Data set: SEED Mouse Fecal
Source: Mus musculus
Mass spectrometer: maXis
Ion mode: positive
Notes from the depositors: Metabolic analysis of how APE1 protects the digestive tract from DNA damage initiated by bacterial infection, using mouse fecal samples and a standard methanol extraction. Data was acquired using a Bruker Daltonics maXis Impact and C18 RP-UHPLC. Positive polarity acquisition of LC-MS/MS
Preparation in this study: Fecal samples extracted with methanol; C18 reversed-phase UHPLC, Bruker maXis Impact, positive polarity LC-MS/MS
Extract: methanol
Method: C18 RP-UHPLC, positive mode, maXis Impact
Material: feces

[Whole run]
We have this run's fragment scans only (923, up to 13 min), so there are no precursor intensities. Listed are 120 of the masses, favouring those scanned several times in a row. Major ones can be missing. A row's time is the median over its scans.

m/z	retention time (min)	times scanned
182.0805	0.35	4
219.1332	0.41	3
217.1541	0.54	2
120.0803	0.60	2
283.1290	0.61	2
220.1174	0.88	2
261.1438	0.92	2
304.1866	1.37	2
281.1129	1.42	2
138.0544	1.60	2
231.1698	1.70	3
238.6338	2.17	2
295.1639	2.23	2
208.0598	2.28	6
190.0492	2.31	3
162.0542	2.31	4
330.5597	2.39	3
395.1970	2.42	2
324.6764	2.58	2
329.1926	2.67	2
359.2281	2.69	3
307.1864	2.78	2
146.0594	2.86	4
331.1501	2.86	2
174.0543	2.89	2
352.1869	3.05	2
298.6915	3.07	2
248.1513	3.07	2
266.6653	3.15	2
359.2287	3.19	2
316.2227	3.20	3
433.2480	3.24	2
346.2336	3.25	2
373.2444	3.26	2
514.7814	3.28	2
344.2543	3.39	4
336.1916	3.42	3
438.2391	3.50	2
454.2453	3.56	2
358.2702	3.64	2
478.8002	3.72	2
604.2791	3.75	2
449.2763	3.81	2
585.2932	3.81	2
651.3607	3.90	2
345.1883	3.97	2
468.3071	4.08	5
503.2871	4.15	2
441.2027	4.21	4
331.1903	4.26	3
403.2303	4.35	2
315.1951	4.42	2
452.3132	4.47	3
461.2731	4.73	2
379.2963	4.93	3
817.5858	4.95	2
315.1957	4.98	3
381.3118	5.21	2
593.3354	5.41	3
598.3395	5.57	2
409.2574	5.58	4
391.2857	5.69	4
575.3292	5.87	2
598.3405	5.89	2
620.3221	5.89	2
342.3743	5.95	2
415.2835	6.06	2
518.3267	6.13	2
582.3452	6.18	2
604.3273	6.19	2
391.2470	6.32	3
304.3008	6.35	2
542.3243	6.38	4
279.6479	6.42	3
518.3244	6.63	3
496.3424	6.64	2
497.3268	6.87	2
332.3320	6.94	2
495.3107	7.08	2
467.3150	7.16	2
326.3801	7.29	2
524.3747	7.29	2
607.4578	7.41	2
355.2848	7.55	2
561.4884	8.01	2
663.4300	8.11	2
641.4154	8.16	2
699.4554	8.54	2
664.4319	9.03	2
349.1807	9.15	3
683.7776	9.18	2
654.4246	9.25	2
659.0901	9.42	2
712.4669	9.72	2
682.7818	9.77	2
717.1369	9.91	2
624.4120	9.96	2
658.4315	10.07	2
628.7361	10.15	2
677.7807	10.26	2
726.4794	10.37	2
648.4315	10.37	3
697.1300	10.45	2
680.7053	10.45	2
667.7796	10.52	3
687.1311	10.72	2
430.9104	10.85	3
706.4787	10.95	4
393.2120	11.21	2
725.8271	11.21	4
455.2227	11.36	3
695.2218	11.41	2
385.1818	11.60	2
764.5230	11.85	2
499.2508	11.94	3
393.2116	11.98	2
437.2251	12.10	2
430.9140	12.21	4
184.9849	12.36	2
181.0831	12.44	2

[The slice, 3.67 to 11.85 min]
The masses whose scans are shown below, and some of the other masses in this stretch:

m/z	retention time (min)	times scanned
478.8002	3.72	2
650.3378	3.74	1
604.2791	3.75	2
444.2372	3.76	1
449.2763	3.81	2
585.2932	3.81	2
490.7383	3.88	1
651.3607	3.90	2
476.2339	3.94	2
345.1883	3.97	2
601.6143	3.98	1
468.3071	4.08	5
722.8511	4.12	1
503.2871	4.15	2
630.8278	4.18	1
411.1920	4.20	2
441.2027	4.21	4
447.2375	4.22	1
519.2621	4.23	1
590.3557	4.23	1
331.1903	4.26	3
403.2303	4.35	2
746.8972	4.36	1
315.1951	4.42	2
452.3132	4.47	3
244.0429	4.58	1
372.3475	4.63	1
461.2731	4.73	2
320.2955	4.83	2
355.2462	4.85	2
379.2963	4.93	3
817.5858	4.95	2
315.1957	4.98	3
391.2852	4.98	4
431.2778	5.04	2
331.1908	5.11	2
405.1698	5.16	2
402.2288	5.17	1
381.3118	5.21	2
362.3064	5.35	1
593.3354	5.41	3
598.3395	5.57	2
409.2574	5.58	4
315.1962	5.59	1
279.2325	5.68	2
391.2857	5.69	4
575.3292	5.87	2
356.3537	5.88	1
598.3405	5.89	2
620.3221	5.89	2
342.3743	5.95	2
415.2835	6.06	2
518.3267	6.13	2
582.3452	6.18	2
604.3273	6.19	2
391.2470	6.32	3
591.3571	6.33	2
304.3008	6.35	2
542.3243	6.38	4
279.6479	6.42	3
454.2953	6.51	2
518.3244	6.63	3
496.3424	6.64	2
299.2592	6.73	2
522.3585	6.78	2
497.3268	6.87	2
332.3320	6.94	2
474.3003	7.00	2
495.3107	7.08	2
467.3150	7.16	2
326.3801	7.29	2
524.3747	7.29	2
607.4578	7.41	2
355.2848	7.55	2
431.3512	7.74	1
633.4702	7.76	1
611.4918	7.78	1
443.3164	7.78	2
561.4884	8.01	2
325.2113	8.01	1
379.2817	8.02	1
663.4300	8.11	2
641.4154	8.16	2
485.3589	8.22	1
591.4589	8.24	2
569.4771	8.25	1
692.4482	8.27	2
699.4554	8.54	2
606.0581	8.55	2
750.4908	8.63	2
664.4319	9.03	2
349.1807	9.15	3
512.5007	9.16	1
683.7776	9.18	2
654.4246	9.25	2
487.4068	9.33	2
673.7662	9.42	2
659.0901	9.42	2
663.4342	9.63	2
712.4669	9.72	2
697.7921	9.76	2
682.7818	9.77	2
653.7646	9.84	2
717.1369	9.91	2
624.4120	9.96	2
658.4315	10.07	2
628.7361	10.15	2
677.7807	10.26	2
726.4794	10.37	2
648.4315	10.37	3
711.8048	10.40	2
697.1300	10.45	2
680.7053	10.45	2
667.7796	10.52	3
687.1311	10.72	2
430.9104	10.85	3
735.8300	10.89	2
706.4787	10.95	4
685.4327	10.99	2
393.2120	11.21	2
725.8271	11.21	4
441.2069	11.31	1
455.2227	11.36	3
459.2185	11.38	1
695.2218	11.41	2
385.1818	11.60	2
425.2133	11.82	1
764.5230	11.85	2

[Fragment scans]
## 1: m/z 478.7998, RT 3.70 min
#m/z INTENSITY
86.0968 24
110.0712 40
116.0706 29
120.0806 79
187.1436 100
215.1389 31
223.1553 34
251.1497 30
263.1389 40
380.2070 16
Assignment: Low-mass fragments fit 120.0806 C8H10N+, 116.0706 C5H10NO2+, 86.0968 C5H12N+. Often a marker: 120.0806 (phenylalanine immonium), 86.0968 (leucine or isoleucine immonium); isomers are possible.

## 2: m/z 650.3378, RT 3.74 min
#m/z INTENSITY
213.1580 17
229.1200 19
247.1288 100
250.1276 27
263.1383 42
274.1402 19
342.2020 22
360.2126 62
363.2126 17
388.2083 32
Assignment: C31H48N5O10+; most likely C31H47N5O10 as [M+H]+. No structure assigned.
Annotated peaks:
388.2083 C17H30N3O7+
360.2126 C16H30N3O6+
342.2020 C16H28N3O5+
274.1402 C11H20N3O5+
263.1383 C14H19N2O3+
247.1288 C10H19N2O5+
229.1200 C13H15N3O+•

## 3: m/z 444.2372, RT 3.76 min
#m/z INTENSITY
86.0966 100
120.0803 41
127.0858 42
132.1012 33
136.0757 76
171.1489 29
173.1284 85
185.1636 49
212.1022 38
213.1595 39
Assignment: Best ion formula, uncertain: C25H34NO6+. The call may need more than this one scan.

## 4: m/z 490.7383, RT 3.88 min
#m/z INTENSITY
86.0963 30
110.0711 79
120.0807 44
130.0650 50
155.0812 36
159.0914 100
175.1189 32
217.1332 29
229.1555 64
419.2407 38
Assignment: Low-mass fragments fit 159.0914 C10H11N2+, 130.0650 C9H8N+, 120.0807 C8H10N+, 86.0963 C5H12N+. Often a marker: 159.0914 (tryptophan immonium), 130.0650 (indole methylene), 120.0807 (phenylalanine immonium); isomers are possible.

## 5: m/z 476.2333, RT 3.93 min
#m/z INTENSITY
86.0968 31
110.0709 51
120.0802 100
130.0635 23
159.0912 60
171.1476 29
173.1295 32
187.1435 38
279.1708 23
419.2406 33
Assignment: Low-mass fragments fit 159.0912 C10H11N2+, 120.0802 C8H10N+, 86.0968 C5H12N+. Often a marker: 159.0912 (tryptophan immonium), 120.0802 (phenylalanine immonium), 86.0968 (leucine or isoleucine immonium); isomers are possible.

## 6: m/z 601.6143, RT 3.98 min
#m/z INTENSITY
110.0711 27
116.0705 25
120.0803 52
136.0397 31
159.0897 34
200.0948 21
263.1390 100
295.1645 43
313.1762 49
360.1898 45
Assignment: Low-mass fragments fit 120.0803 C8H10N+, 116.0705 C5H10NO2+. Often a marker: 120.0803 (phenylalanine immonium); isomers are possible.

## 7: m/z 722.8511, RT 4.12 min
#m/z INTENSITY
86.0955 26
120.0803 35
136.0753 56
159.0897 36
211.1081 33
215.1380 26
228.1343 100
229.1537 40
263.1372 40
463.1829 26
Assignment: Low-mass fragments fit 120.0803 C8H10N+, 86.0955 C5H12N+. Often a marker: 120.0803 (phenylalanine immonium), 86.0955 (leucine or isoleucine immonium); isomers are possible.

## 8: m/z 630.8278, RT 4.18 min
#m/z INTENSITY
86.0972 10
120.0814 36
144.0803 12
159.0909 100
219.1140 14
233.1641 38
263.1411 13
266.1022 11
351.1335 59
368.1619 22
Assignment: Low-mass fragments fit 144.0803 C10H10N+, 120.0814 C8H10N+, 86.0972 C5H12N+. Often a marker: 120.0814 (phenylalanine immonium); isomers are possible.

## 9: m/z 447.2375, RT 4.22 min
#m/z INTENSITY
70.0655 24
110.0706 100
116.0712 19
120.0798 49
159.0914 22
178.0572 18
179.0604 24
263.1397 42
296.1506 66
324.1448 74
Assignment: Low-mass fragments fit 159.0914 C10H11N2+, 116.0712 C5H10NO2+, 70.0655 C4H8N+. Often a marker: 159.0914 (tryptophan immonium), 70.0655 (proline immonium); isomers are possible.

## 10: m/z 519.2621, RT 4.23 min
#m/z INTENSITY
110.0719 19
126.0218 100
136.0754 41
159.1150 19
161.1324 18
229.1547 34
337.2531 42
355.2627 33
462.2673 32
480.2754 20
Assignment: Low-mass fragments fit 161.1324 C12H17+.

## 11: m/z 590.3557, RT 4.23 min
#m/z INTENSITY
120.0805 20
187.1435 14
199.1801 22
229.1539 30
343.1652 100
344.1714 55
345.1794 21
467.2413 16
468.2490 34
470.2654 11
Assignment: Low-mass fragments fit 120.0805 C8H10N+. Often a marker: 120.0805 (phenylalanine immonium); isomers are possible.

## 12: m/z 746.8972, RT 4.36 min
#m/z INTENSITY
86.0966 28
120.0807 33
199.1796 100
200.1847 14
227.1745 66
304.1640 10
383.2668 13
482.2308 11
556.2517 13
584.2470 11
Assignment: Low-mass fragments fit 120.0807 C8H10N+, 86.0966 C5H12N+. Often a marker: 120.0807 (phenylalanine immonium), 86.0966 (leucine or isoleucine immonium); isomers are possible.

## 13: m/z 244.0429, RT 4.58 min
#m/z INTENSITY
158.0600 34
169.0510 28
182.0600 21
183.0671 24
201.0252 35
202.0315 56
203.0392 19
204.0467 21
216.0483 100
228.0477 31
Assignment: Level 4: C13H10NO2S+.
Annotated peaks:
216.0483 C12H10NOS+ loss of CO
203.0392 C11H9NOS+•
202.0315 C11H8NOS+ loss of C2H2O
201.0252 C11H7NOS+•
183.0671 C12H9NO+•
182.0600 C12H8NO+ loss of CH2OS
169.0510 C11H7NO+•
158.0600 C10H8NO+ loss of C3H2OS

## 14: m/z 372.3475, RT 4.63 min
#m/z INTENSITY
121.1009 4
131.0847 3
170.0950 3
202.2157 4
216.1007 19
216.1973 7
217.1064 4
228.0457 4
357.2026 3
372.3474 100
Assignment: Low-mass fragments fit 121.1009 C9H13+.

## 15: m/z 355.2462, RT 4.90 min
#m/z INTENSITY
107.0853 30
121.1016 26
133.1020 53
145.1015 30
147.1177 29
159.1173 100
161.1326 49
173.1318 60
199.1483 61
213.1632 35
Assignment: Best ion formula, uncertain: C20H35O5+. A better scan would help confirm this.
Annotated peaks:
173.1318 C13H17+
161.1326 C12H17+
159.1173 C12H15+
147.1177 C11H15+
145.1015 C11H13+
133.1020 C10H13+
121.1016 C9H13+
107.0853 C8H11+

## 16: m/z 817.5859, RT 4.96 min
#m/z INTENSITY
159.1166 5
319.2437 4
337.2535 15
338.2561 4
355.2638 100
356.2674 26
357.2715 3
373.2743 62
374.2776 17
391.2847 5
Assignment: Composition C48H81O10+; not identified further. Class: Steroids and steroid derivatives.
Annotated peaks:
391.2847 C24H39O4+
373.2743 C24H37O3+
355.2638 C24H35O2+
337.2535 C24H33O+
159.1166 C12H15+

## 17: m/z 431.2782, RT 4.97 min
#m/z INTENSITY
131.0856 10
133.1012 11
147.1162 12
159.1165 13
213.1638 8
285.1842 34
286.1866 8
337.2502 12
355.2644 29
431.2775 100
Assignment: Best ion formula, uncertain: C24H40NaO5+.
Annotated peaks:
431.2775 C24H40NaO5+ (precursor)
355.2644 C24H35O2+
285.1842 C17H26NaO2+
213.1638 C16H21+
159.1165 C12H15+
147.1162 C11H15+
133.1012 C10H13+
131.0856 C10H11+

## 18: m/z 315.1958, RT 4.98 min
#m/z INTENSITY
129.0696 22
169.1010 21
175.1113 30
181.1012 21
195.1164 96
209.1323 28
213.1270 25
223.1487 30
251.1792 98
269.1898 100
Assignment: Composition C20H27O3+; not identified further. Class: Prenol lipids.
Annotated peaks:
269.1898 C19H25O+ loss of CH2O2
251.1792 C19H23+ loss of CH2O2 + H2O
223.1487 C17H19+ loss of C3H8O3
213.1270 C15H17O+
209.1323 C16H17+
195.1164 C15H15+
181.1012 C14H13+
175.1113 C12H15O+
169.1010 C13H13+
129.0696 C10H9+

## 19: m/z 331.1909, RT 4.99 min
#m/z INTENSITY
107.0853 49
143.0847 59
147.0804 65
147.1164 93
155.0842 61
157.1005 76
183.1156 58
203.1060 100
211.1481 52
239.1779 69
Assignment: Composition C20H27O4+; not identified further.
Annotated peaks:
239.1779 C18H23+ loss of C2H4O4
211.1481 C16H19+
203.1060 C13H15O2+
183.1156 C14H15+
157.1005 C12H13+
155.0842 C12H11+
147.1164 C11H15+
147.0804 C10H11O+
143.0847 C11H11+
107.0853 C8H11+
Candidates for C20H26O4 [M+H]+, with the chance of each:
CC(C(=O)O)c1ccc2c(c1)CCC1C(C)(C(=O)O)CCCC21C, p=0.23
15-Hydroxy-7-oxodehydroabietic acid, CC(C)(O)c1ccc2c(c1)C(=O)CC1C(C)(C(=O)O)CCCC21C, p=0.05
not listed, p=0.72

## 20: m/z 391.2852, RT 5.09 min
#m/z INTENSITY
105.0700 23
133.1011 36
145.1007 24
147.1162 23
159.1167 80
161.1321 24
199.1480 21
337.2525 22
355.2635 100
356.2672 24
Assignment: C24H39O4+; most likely C24H38O4 as [M+H]+. No structure assigned. Class: Steroids and steroid derivatives.
Annotated peaks:
355.2635 C24H35O2+ loss of 2 H2O
337.2525 C24H33O+ loss of 3 H2O
199.1480 C15H19+
161.1321 C12H17+
159.1167 C12H15+
147.1162 C11H15+
145.1007 C11H13+
133.1011 C10H13+
105.0700 C8H9+
Candidates, with the chance of each:
CC(CCC(=O)O)C1CCC2C3CC(=O)C4CC(O)CCC4(C)C3CCC12C as [M+H]+, p=0.16
3beta,7beta-Dihydroxychol-5-en-24-oic Acid, CC(CCC(=O)O)C1CCC2C3C(O)C=C4CC(O)CCC4(C)C3CCC12C as [M+H]+, p=0.06
Muricholic acid, CC(CCC(=O)O)C1CCC2C3C(O)C(O)C4CC(O)CCC4(C)C3CCC12C as [M+H-H2O]+, p=0.04
12alpha-hydroxy-3-oxo-5beta-cholan-24-oate, CC(CCC(=O)O)C1CCC2C3CCC4CC(=O)CCC4(C)C3CC(O)C12C as [M+H]+, p=0.04
not listed, p=0.70

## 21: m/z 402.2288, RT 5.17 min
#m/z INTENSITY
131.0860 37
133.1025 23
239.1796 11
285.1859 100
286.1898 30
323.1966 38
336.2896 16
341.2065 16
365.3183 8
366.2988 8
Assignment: Best ion formula, uncertain: C23H32NO5+.
Annotated peaks:
285.1859 C19H25O2+
239.1796 C18H23+
131.0860 C10H11+

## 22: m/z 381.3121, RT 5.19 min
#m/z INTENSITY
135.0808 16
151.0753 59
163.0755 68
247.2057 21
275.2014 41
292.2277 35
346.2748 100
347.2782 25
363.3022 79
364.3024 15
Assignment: Best ion formula, uncertain: C22H41N2O3+.
Annotated peaks:
363.3022 C22H39N2O2+ loss of H2O
346.2748 C22H36NO2+ loss of H2O + NH3
292.2277 C18H30NO2+ loss of C4H11NO
247.2057 C17H27O+
163.0755 C10H11O2+
151.0753 C9H11O2+
135.0808 C9H11O+

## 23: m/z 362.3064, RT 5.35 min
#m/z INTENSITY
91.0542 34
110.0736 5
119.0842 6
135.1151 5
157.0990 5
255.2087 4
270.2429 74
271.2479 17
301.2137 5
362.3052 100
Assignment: Tentatively C[N+](C)(CCCCCCCCCCCCCC(=O)O)Cc1ccccc1 or a related isomer (C23H40NO2, [M]+).
Annotated peaks:
362.3052 C23H40NO2+ (precursor)
270.2429 C16H32NO2+ loss of C7H8
119.0842 C9H11+
91.0542 C7H7+

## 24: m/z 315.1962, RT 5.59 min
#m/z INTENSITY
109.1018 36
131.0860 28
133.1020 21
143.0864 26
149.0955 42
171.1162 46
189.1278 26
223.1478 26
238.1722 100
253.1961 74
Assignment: Composition C20H27O3+; not identified further.
Annotated peaks:
253.1961 C19H25+ loss of CH2O3
238.1722 C18H22+•
223.1478 C17H19+ loss of C3H8O3
189.1278 C13H17O+
171.1162 C13H15+
149.0955 C10H13O+
143.0864 C11H11+
133.1020 C10H13+
131.0860 C10H11+
109.1018 C8H13+
Candidates, with the chance of each:
CC(C)(O)c1ccc2c(c1)C(O)CC1C(C)(C(=O)O)CCCC21C as [M+H-H2O]+, p=0.06
CC(C)c1ccc2c(c1)C(OO)CC1C(C)(C(=O)O)CCCC21C as [M+H-H2O]+, p=0.05
CC1=CCC23OC(=O)OC2C2=CCCCC2(C)CC=C1C3(C)C as [M+H]+, p=0.03
not listed, p=0.86

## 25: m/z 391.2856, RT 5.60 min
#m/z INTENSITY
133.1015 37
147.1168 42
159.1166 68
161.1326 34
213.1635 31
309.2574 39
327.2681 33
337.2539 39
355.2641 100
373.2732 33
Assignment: C24H39O4+; most likely C24H38O4 as [M+H]+. No structure assigned. Class: Steroids and steroid derivatives.
Annotated peaks:
373.2732 C24H37O3+ loss of H2O
355.2641 C24H35O2+ loss of 2 H2O
337.2539 C24H33O+ loss of 3 H2O
327.2681 C23H35O+ loss of CH2O2 + H2O
309.2574 C23H33+
213.1635 C16H21+
161.1326 C12H17+
159.1166 C12H15+
147.1168 C11H15+
133.1015 C10H13+
Candidates, with the chance of each:
CC(CCC(=O)O)C1CCC2C3CC(=O)C4CC(O)CCC4(C)C3CCC12C as [M+H]+, p=0.16
3beta,7beta-Dihydroxychol-5-en-24-oic Acid, CC(CCC(=O)O)C1CCC2C3C(O)C=C4CC(O)CCC4(C)C3CCC12C as [M+H]+, p=0.06
Muricholic acid, CC(CCC(=O)O)C1CCC2C3C(O)C(O)C4CC(O)CCC4(C)C3CCC12C as [M+H-H2O]+, p=0.04
12alpha-hydroxy-3-oxo-5beta-cholan-24-oate, CC(CCC(=O)O)C1CCC2C3CCC4CC(=O)CCC4(C)C3CC(O)C12C as [M+H]+, p=0.04
not listed, p=0.70

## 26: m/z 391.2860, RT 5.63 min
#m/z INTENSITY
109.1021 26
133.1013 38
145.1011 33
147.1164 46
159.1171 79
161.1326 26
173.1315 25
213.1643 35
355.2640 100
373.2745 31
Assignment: C24H39O4+; most likely C24H38O4 as [M+H]+. No structure assigned. Class: Steroids and steroid derivatives.
Annotated peaks:
373.2745 C24H37O3+ loss of H2O
355.2640 C24H35O2+ loss of 2 H2O
213.1643 C16H21+
173.1315 C13H17+
161.1326 C12H17+
159.1171 C12H15+
147.1164 C11H15+
145.1011 C11H13+
133.1013 C10H13+
109.1021 C8H13+
Candidates for C24H38O4 [M+H]+, with the chance of each:
CC(CCC(=O)O)C1CCC2C3CC(=O)C4CC(O)CCC4(C)C3CCC12C, p=0.09
3beta,7beta-Dihydroxychol-5-en-24-oic Acid, CC(CCC(=O)O)C1CCC2C3C(O)C=C4CC(O)CCC4(C)C3CCC12C, p=0.05
not listed, p=0.86

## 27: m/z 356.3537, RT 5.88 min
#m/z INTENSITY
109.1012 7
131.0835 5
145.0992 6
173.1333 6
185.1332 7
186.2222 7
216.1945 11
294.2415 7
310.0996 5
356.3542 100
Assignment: Best ion formula, uncertain: C22H46NO2+.

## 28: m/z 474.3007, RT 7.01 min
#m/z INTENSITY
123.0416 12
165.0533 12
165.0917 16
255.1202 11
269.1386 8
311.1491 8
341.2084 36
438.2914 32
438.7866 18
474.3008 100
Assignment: No confident match or formula.

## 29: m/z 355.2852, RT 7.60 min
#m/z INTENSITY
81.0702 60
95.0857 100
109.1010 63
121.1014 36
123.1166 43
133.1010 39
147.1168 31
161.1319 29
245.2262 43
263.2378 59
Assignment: C21H39O4+; most likely C21H38O4 as [M+H]+. No structure assigned.
Annotated peaks:
263.2378 C18H31O+ loss of C3H8O3
245.2262 C18H29+
161.1319 C12H17+
147.1168 C11H15+
133.1010 C10H13+
123.1166 C9H15+
121.1014 C9H13+
109.1010 C8H13+
95.0857 C7H11+
81.0702 C6H9+

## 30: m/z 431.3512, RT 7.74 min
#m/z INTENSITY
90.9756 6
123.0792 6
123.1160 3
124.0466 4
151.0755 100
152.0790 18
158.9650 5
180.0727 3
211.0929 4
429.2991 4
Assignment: Best ion formula, uncertain: C28H47O3+. A better scan would help confirm this.
Annotated peaks:
151.0755 C9H11O2+
123.0792 C8H11O+

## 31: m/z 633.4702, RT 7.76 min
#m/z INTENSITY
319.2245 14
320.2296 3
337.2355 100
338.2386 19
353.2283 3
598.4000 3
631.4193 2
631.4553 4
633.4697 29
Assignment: C36H66NaO7+; most likely C36H66O7 as [M+Na]+. No structure assigned.
Candidates for C36H66O7 [M+Na]+, with the chance of each:
CCCCCC=CCC(O)C(O)CCCCCCCC(=O)OC(CCCCCCCC(=O)O)C(O)CC=CCCCCC (in silico), p=0.06
CCCCCC=CCC(O)C(O)CCCCCCCC(=O)OC(CC=CCCCCC)C(O)CCCCCCCC(=O)O (in silico), p=0.03
CCCCCCC(O)CC=CCCCCCCC(O)C(=O)OC(CCCCCCC=CCC(O)CCCCCC)C(=O)O (in silico), p=0.03
not listed, p=0.88

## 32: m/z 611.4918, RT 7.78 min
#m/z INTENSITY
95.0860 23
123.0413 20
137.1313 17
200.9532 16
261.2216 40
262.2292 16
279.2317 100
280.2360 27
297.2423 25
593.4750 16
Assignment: Appears at about the same time as scan 31, and together they fit one molecule, C36H66O7, as [M+Na]+ there and [M+H]+ here. The ion is then C36H67O7+.
Annotated peaks:
593.4750 C36H65O6+ loss of H2O
297.2423 C18H33O3+
279.2317 C18H31O2+
262.2292 C18H30O+•
261.2216 C18H29O+
137.1313 C10H17+
95.0860 C7H11+

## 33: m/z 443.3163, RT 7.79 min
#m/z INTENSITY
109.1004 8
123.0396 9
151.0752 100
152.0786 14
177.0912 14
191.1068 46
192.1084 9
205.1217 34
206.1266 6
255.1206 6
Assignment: Tentatively CC(=CCCC1(C)CCc2c(C)c(O)cc(C)c2O1)CCC=C(C)CCCC(C)C(=O)O or a related isomer (C28H42O4, [M+H]+).
Annotated peaks:
205.1217 C13H17O2+
191.1068 C12H15O2+
177.0912 C11H13O2+
151.0752 C9H11O2+
109.1004 C8H13+
Candidates for C28H42O4 [M+H]+, with the chance of each:
CC(=CCCC1(C)CCc2c(C)c(O)cc(C)c2O1)CCC=C(C)CCCC(C)C(=O)O, p=0.08
COc1cc(C)c2c(c1)CCC(C)(CCC=C(C)CCC=C(C)CCCC(C)C(=O)O)O2, p=0.08
CC(=CCCC1(C)CCc2cc(O)c(C)c(C)c2O1)CCC=C(C)CCCC(C)C(=O)O (in silico), p=0.07
COC(=O)C(C)CCCC(C)=CCCC(C)=CCCC1(C)CCc2cc(O)cc(C)c2O1, p=0.04
not listed, p=0.73

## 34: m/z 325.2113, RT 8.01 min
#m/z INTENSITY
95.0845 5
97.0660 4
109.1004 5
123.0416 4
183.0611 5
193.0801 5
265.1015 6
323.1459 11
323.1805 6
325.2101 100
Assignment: Unassigned.

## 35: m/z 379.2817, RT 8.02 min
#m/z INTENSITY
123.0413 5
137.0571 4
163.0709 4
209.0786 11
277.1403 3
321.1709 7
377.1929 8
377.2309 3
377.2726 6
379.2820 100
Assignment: Composition C21H40NaO4+; not identified further. This ion alone may not settle the call.

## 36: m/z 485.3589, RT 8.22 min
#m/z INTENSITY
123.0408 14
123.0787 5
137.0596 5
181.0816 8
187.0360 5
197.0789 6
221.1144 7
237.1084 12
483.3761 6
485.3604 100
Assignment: C29H50NaO4+; most likely C29H50O4 as [M+Na]+. No structure assigned. This ion alone may not settle the call.
Annotated peaks:
485.3604 C29H50NaO4+ (precursor)
237.1084 C11H18NaO4+
221.1144 C11H18NaO3+
197.0789 C8H14NaO4+
187.0360 C9H8NaO3+
137.0596 C8H9O2+
123.0787 C6H12NaO+
123.0408 C5H8NaO2+

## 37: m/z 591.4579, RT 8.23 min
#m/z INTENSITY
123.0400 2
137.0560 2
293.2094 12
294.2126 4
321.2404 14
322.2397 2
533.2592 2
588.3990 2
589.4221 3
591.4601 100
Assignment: Best ion formula, uncertain: C34H64NaO6+. A better scan would help confirm this.
Annotated peaks:
591.4601 C34H64NaO6+ (precursor)
137.0560 C6H10NaO2+
Candidates for C34H64O6 [M+Na]+, with the chance of each:
4,7-di(nonanoyloxy)heptyl nonanoate, CCCCCCCCC(=O)OCCCC(CCCOC(=O)CCCCCCCC)OC(=O)CCCCCCCC, p=0.10
not listed, p=0.90

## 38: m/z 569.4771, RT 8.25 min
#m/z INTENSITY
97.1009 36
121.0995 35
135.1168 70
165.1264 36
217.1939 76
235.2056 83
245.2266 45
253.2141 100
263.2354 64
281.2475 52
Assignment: Best ion formula, uncertain: C34H65O6+. This ion alone may not settle the call.
Annotated peaks:
281.2475 C18H33O2+
263.2354 C18H31O+
253.2141 C16H29O2+
245.2266 C18H29+
235.2056 C16H27O+
217.1939 C16H25+
165.1264 C11H17O+
135.1168 C10H15+
97.1009 C7H13+

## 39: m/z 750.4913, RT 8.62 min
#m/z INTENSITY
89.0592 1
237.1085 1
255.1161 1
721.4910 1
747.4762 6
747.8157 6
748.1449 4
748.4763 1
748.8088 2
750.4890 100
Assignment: Low-mass fragments fit 89.0592 C4H9O2+. Often a marker: 89.0592 (polyethylene glycol unit); isomers are possible.

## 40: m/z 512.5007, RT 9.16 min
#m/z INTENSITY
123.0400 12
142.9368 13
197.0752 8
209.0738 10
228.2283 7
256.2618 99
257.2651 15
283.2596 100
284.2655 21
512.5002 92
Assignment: Best ion formula, uncertain: C32H66NO3+. A better scan would help confirm this.

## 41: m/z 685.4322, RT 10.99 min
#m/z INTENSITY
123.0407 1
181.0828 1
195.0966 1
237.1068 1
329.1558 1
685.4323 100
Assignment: Best ion formula, uncertain: C42H63NaO4P+. This ion alone may not settle the call.

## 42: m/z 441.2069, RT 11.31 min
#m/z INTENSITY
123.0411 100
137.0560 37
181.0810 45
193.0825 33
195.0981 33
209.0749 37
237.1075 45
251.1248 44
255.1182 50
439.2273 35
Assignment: Best ion formula, uncertain: C20H34NaO9+. A better scan would help confirm this.
Annotated peaks:
255.1182 C11H20NaO5+
251.1248 C12H20NaO4+
195.0981 C9H16NaO3+
193.0825 C9H14NaO3+
137.0560 C6H10NaO2+
123.0411 C5H8NaO2+

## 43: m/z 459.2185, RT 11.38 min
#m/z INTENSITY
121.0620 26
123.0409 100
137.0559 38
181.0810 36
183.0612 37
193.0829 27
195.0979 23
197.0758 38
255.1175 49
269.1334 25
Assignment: Best ion formula, uncertain: C20H36NaO10+. This ion alone may not settle the call.
Annotated peaks:
195.0979 C9H16NaO3+
193.0829 C9H14NaO3+
183.0612 C7H12NaO4+
137.0559 C6H10NaO2+
123.0409 C5H8NaO2+
121.0620 C6H10NaO+

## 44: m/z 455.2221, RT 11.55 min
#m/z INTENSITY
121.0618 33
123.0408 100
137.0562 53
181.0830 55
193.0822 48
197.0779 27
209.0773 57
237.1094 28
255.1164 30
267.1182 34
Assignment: Best ion formula, uncertain: C21H36NaO9+. A better scan would help confirm this.
Annotated peaks:
267.1182 C12H20NaO5+
237.1094 C11H18NaO4+
209.0773 C9H14NaO4+
197.0779 C8H14NaO4+
193.0822 C9H14NaO3+
181.0830 C8H14NaO3+
137.0562 C6H10NaO2+
123.0408 C5H8NaO2+
121.0618 C6H10NaO+

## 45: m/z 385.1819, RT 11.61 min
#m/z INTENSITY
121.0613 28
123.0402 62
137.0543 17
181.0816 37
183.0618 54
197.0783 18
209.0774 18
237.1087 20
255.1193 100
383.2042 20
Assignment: Best ion formula, uncertain: C17H30NaO8+.
Annotated peaks:
255.1193 C11H20NaO5+
237.1087 C11H18NaO4+
209.0774 C9H14NaO4+
197.0783 C8H14NaO4+
183.0618 C7H12NaO4+
121.0613 C6H10NaO+

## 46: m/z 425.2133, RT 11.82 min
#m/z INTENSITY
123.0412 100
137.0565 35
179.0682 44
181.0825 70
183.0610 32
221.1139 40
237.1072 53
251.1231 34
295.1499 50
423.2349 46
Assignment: C20H34NaO8+; most likely C20H34O8 as [M+Na]+. No structure assigned. A better scan would help confirm this.
Annotated peaks:
295.1499 C14H24NaO5+
221.1139 C11H18NaO3+
181.0825 C8H14NaO3+
179.0682 C8H12NaO3+
137.0565 C6H10NaO2+
123.0412 C5H8NaO2+

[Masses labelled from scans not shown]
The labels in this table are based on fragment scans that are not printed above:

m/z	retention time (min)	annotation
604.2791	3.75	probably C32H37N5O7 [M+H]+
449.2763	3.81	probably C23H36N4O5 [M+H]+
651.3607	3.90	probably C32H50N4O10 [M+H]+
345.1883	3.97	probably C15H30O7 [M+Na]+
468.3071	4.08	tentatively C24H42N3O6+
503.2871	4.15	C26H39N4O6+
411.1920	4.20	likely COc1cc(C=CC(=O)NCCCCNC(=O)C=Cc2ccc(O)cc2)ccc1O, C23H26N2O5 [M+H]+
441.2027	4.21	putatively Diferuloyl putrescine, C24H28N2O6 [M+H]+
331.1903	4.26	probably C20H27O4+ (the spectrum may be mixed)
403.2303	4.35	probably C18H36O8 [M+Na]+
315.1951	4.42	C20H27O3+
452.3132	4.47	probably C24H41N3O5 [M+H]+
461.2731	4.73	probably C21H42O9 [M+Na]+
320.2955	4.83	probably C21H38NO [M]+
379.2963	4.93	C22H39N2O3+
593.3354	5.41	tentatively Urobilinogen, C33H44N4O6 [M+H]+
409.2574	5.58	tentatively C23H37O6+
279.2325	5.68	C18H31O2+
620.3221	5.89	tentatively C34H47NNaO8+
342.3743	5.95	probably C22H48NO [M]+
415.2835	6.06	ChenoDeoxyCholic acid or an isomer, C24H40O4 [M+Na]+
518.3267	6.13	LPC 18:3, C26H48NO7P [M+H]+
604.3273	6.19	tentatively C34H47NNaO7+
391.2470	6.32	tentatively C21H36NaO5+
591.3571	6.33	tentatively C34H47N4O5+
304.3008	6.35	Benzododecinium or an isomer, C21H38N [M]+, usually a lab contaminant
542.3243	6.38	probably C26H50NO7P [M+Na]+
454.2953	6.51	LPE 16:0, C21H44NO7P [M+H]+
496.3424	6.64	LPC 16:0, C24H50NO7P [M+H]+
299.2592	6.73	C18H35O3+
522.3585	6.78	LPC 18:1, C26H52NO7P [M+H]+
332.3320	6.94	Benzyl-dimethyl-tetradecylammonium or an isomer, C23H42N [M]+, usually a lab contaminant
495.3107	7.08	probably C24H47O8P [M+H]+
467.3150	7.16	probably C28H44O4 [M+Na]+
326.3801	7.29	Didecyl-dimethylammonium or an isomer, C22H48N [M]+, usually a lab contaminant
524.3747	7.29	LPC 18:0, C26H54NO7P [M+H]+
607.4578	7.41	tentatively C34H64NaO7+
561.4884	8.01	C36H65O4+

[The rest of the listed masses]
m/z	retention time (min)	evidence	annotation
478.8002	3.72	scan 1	not assigned
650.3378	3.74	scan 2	probably C31H47N5O10 [M+H]+
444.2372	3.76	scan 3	tentatively C25H34NO6+
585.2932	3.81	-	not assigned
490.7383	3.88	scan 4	not assigned
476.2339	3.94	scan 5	not assigned
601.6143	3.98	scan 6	not assigned
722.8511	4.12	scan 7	not assigned
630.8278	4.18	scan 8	not assigned
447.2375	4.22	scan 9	not assigned
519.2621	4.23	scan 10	not assigned
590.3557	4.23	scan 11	not assigned
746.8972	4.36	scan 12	not assigned
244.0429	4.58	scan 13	C13H10NO2S+
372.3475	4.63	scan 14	not assigned
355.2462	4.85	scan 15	tentatively C20H35O5+
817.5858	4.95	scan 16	C48H81O10+
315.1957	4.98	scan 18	C20H27O3+
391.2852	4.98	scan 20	probably C24H38O4 [M+H]+
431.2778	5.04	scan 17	tentatively C24H40NaO5+
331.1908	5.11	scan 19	C20H27O4+
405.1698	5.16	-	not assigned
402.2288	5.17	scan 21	tentatively C23H32NO5+
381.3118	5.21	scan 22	tentatively C22H41N2O3+
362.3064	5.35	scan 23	tentatively C[N+](C)(CCCCCCCCCCCCCC(=O)O)Cc1ccccc1 or an isomer, C23H40NO2 [M]+
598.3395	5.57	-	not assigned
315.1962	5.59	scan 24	C20H27O3+
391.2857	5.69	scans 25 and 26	probably C24H38O4 [M+H]+
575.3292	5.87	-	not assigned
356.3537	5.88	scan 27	tentatively C22H46NO2+
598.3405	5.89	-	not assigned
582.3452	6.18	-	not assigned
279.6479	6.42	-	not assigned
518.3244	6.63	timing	probably [M+Na]+ of the molecule that gives 496.3424 (LPC 16:0)
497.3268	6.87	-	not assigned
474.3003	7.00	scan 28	not assigned
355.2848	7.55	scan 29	probably C21H38O4 [M+H]+
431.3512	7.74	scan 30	tentatively C28H47O3+
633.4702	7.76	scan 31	probably C36H66O7 [M+Na]+
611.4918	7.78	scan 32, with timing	probably [M+H]+ of the molecule that gives 633.4702 (C36H66O7)
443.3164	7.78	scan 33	tentatively CC(=CCCC1(C)CCc2c(C)c(O)cc(C)c2O1)CCC=C(C)CCCC(C)C(=O)O or an isomer, C28H42O4 [M+H]+
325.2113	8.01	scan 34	not assigned
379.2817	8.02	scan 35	probably C21H40NaO4+
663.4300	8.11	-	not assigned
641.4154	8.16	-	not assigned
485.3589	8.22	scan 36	probably C29H50O4 [M+Na]+
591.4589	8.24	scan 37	tentatively C34H64NaO6+
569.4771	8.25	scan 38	tentatively C34H65O6+
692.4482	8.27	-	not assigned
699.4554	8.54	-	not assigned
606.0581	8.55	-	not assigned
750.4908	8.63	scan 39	not assigned
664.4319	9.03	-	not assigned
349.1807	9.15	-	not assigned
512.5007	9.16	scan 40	tentatively C32H66NO3+
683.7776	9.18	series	likely a PEG-type polymer or detergent, in a series 44.026 Da apart in neutral mass
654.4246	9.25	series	likely a PEG-type polymer or detergent, in a series 44.026 Da apart in neutral mass
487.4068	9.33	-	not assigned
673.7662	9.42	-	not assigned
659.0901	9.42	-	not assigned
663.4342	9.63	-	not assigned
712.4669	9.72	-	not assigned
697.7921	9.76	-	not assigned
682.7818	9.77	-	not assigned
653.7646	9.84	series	likely a PEG-type polymer or detergent, in a series 44.026 Da apart in neutral mass
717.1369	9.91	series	likely a PEG-type polymer or detergent, in a series 44.026 Da apart in neutral mass
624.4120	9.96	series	likely a PEG-type polymer or detergent, in a series 44.026 Da apart in neutral mass
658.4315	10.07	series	likely a PEG-type polymer or detergent, in a series 44.026 Da apart in neutral mass
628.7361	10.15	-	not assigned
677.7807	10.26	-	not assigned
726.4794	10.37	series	likely a PEG-type polymer or detergent, in a series 44.026 Da apart in neutral mass
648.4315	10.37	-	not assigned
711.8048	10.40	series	likely a PEG-type polymer or detergent, in a series 44.026 Da apart in neutral mass
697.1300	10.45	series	likely a PEG-type polymer or detergent, in a series 44.026 Da apart in neutral mass
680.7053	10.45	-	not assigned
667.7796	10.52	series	likely a PEG-type polymer or detergent, in a series 44.026 Da apart in neutral mass
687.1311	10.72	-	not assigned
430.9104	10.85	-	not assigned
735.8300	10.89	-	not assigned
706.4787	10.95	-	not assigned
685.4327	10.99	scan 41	tentatively C42H63NaO4P+
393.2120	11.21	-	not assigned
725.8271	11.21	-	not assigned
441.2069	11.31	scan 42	tentatively C20H34NaO9+
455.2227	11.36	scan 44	tentatively C21H36NaO9+
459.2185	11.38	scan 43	tentatively C20H36NaO10+
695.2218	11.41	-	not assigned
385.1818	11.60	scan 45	tentatively C17H30NaO8+
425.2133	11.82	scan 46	probably C20H34O8 [M+Na]+
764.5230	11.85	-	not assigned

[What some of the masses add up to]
- At 6.64 min, 2 masses probably come from one molecule, LPC 16:0 (C24H50NO7P): 496.3424 [M+H]+ and 518.3244 [M+Na]+.
- At 7.76 min, 2 masses probably come from one molecule, C36H66O7: 633.4702 [M+Na]+ and 611.4918 [M+H]+.